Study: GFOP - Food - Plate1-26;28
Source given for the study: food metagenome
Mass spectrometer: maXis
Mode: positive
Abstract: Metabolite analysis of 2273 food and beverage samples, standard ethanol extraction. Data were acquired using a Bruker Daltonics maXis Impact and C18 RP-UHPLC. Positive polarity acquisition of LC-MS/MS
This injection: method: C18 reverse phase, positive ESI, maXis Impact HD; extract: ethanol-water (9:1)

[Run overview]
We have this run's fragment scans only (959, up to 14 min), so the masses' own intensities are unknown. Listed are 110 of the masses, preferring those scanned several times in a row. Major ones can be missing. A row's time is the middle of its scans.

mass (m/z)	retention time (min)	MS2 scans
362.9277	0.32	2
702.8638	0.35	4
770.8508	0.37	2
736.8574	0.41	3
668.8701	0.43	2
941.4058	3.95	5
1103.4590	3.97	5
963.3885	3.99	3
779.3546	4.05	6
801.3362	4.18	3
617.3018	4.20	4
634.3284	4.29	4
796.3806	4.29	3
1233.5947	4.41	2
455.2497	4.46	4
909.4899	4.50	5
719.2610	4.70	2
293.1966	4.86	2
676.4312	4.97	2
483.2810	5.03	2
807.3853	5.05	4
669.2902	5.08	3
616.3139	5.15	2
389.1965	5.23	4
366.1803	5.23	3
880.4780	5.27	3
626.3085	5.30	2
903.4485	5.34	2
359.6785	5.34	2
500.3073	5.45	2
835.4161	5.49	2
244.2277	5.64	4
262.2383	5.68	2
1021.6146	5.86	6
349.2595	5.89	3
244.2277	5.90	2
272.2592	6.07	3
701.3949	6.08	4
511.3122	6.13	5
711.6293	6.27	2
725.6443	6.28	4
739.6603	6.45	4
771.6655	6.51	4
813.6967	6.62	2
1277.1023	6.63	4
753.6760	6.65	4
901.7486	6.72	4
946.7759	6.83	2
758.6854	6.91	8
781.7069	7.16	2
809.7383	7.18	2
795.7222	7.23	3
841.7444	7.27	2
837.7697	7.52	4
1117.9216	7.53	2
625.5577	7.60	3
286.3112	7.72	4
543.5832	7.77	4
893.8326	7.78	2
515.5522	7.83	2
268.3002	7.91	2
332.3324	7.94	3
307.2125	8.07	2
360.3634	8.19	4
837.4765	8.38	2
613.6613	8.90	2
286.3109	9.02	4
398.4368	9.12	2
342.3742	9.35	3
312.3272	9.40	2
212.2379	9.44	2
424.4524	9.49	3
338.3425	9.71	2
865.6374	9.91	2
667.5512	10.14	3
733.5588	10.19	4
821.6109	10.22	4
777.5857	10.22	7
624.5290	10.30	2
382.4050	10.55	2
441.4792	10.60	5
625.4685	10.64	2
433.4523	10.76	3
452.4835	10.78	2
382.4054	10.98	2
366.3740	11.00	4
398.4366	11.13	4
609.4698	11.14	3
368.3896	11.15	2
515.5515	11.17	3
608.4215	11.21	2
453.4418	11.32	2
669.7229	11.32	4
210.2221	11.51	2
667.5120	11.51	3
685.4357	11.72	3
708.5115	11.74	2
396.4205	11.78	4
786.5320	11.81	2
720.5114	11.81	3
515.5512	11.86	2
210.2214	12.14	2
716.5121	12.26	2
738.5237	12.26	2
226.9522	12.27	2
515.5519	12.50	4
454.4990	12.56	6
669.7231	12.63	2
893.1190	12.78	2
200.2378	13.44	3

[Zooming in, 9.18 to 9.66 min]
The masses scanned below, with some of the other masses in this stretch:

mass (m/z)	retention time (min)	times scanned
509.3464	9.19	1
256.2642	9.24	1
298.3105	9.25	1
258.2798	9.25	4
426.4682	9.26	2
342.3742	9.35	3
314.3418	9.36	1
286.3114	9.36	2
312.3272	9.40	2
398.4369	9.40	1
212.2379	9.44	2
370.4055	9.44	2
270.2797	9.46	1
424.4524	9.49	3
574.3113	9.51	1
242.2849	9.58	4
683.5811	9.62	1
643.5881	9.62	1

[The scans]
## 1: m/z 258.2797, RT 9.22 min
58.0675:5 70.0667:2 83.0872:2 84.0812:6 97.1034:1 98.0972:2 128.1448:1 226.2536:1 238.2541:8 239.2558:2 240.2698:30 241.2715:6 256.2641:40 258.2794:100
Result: Composition C16H36NO+; not identified further.

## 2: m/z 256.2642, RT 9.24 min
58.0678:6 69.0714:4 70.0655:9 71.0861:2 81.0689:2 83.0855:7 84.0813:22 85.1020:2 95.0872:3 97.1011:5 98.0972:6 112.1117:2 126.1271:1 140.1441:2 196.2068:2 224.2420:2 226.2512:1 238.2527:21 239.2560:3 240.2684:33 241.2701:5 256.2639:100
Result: Composition C16H34NO+; not identified further. Estimated probability 1.00.
Peak formulas, by exact mass:
  70.0655 C4H8N+
  71.0861 C5H11+
  83.0855 C6H11+
  84.0813 C5H10N+
  85.1020 C6H13+
  97.1011 C7H13+
  98.0972 C6H12N+
  112.1117 C7H14N+
  140.1441 C9H18N+
  196.2068 C13H26N+ (C3H8O lost)
  238.2527 C16H32N+ (H2O lost)
  256.2639 precursor

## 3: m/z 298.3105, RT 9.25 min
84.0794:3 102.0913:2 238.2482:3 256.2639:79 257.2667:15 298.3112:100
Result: C19H40NO+; most likely C19H39NO as [M+H]+. No structure assigned. This scan alone may not settle the call. Estimated probability 0.91.
Peak formulas, by exact mass:
  256.2639 C16H34NO+ (C3H6 lost)
  298.3112 precursor

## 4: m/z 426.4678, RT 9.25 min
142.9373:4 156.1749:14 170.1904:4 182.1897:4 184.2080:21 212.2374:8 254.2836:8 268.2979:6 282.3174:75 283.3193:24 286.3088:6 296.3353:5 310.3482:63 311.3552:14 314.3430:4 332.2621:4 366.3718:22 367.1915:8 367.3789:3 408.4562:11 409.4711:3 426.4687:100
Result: Composition C28H60NO+; not identified further. Estimated probability 0.99.
Peak formulas, by exact mass:
  156.1749 C10H22N+
  170.1904 C11H24N+
  182.1897 C12H24N+
  212.2374 C14H30N+
  282.3174 C19H40N+
  310.3482 C21H44N+
  314.3430 C20H44NO+
  408.4562 C28H58N+ (H2O lost)
  426.4687 precursor
Candidates for C28H59NO [M+H]+, with the chance of each:
  21% CCCCCCCCCC[N+]([O-])(CCCCCCCC)CCCCCCCCCC (in silico)
  79% other

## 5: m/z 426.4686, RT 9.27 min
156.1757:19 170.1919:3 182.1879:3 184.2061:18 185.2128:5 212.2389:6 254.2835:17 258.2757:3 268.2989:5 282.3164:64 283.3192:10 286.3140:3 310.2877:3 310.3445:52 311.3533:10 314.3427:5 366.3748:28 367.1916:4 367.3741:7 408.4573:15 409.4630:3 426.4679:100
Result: Losses from the precursor: H2O to 408.4573. Small ions: 156.1757 C10H22N+.

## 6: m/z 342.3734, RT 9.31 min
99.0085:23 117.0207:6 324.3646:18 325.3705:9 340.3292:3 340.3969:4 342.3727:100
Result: Best ion formula, uncertain: C22H48NO+.

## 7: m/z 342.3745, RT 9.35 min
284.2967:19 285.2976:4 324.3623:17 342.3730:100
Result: Composition C22H48NO+; not identified further. Estimated probability 0.98.
Peak formulas, by exact mass:
  284.2967 C18H38NO+ (C4H10 lost)
  324.3623 C22H46N+ (H2O lost)
  342.3730 precursor
Candidates for C22H47NO [M+H]+, with the chance of each:
  40% 22-aminodocosan-1-ol, NCCCCCCCCCCCCCCCCCCCCCCO
  4% 1-(hexylamino)hexadecan-2-ol, CCCCCCCCCCCCCCC(O)CNCCCCCC
  56% other

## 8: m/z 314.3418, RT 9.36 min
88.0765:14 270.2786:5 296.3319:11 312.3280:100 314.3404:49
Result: Best ion formula, uncertain: C20H44NO+.

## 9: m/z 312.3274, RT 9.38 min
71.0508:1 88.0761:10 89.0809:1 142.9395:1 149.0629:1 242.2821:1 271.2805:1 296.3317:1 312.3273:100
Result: C20H42NO+; most likely C20H41NO as [M+H]+. No structure assigned. This scan alone may not settle the call. Estimated probability 0.92.
Peak formulas, by exact mass:
  88.0761 C4H10NO+
  312.3273 precursor

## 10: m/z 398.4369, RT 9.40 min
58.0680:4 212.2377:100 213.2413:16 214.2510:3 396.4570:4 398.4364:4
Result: Composition C26H56NO+; not identified further. Estimated probability 1.00.
Peak formulas, by exact mass:
  212.2377 C14H30N+
  398.4364 precursor

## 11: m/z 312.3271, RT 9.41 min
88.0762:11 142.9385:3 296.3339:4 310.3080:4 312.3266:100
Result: Composition C20H42NO+; not identified further.

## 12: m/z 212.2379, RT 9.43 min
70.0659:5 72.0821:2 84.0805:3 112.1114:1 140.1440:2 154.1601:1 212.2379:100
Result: Composition C14H30N+; not identified further. Estimated probability 1.00.
Peak formulas, by exact mass:
  70.0659 C4H8N+
  84.0805 C5H10N+
  112.1114 C7H14N+
  140.1440 C9H18N+ (C5H12 lost)
  154.1601 C10H20N+ (C4H10 lost)
  212.2379 precursor

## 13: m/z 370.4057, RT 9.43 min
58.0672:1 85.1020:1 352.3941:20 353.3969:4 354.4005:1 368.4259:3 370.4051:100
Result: C24H52NO+; most likely C24H51NO as [M+H]+. No structure assigned. Estimated probability 0.88.
Peak formulas, by exact mass:
  352.3941 C24H50N+ (H2O lost)
  370.4051 precursor
Candidates for C24H51NO [M+H]+, with the chance of each:
  8% CCCCCCCCCCCCCCCCCCCCCNCC(C)O (in silico)
  5% 1-aminotetracosan-2-ol, CCCCCCCCCCCCCCCCCCCCCCC(O)CN
  87% other

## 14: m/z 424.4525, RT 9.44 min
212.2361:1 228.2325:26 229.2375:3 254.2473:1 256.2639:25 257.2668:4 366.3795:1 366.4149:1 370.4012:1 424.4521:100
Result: Composition C28H58NO+; not identified further. Estimated probability 0.99.
Peak formulas, by exact mass:
  228.2325 C14H30NO+
  256.2639 C16H34NO+
  424.4521 precursor

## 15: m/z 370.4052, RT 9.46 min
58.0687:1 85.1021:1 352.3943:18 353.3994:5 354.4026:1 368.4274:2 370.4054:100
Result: C24H52NO+; most likely C24H51NO as [M+H]+. No structure assigned. Estimated probability 0.88.
Peak formulas, by exact mass:
  352.3943 C24H50N+ (H2O lost)
  370.4054 precursor
Candidates for C24H51NO [M+H]+, with the chance of each:
  8% CCCCCCCCCCCCCCCCCCCCCNCC(C)O (in silico)
  5% 1-aminotetracosan-2-ol, CCCCCCCCCCCCCCCCCCCCCCC(O)CN
  87% other

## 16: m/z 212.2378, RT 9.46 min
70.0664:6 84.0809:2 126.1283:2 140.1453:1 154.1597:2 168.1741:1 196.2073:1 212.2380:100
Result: Composition C14H30N+; not identified further. Estimated probability 1.00.
Peak formulas, by exact mass:
  84.0809 C5H10N+
  126.1283 C8H16N+ (C6H14 lost)
  154.1597 C10H20N+ (C4H10 lost)
  168.1741 C11H22N+ (C3H8 lost)
  196.2073 C13H26N+ (CH4 lost)
  212.2380 precursor

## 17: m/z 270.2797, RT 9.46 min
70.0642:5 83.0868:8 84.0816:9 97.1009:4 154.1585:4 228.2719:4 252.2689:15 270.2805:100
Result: C17H36NO+; most likely C17H35NO as [M+H]+. No structure assigned. This scan alone may not settle the call. Estimated probability 0.78.
Peak formulas, by exact mass:
  84.0816 C5H10N+
  97.1009 C7H13+
  154.1585 C10H20N+
  252.2689 C17H34N+ (H2O lost)
  270.2805 precursor

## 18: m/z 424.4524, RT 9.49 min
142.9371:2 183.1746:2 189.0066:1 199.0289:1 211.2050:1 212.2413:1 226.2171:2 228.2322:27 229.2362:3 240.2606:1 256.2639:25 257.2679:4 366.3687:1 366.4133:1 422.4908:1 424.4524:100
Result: Composition C28H58NO+; not identified further. Estimated probability 0.99.
Peak formulas, by exact mass:
  183.1746 C12H23O+
  226.2171 C14H28NO+
  228.2322 C14H30NO+
  256.2639 C16H34NO+
  424.4524 precursor

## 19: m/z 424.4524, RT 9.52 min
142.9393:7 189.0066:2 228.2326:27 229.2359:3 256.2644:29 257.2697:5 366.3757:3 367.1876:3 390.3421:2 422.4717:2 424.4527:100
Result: Ranked ion formulas (unconfirmed): C28H58NO+ 0.59. If right, neutral C28H57NO, [M+H]+. Assuming C28H58NO+: assigned product ions: 256.2644 C16H34NO+, 228.2326 C14H30NO+.

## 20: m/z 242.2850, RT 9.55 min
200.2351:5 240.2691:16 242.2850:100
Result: Composition C16H36N+; not identified further.

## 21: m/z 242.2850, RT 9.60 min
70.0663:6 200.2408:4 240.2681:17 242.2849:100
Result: Composition C16H36N+; not identified further. This scan alone may not settle the call.

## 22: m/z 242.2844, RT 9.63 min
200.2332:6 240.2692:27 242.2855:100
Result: Composition C16H36N+; not identified further. This scan alone may not settle the call.

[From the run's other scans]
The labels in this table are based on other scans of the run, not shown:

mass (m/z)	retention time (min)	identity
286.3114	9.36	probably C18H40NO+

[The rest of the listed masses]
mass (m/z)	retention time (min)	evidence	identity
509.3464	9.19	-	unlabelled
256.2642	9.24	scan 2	C16H34NO+
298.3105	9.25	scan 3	probably C19H39NO [M+H]+
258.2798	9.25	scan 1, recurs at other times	probably C16H36NO+ (perhaps background, or a peak's tail)
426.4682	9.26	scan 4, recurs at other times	C28H60NO+ (perhaps background, or a peak's tail)
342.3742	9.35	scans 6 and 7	tentatively C22H48NO+
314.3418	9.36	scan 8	tentatively C20H44NO+
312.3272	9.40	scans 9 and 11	probably C20H41NO [M+H]+
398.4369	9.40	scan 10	C26H56NO+
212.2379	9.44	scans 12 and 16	C14H30N+
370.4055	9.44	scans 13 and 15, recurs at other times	probably C24H51NO [M+H]+ (perhaps background, or a peak's tail)
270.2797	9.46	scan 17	probably C17H35NO [M+H]+
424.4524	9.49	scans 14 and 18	C28H58NO+
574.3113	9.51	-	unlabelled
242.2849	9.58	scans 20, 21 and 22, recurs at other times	probably C16H36N+ (perhaps background, or a peak's tail)
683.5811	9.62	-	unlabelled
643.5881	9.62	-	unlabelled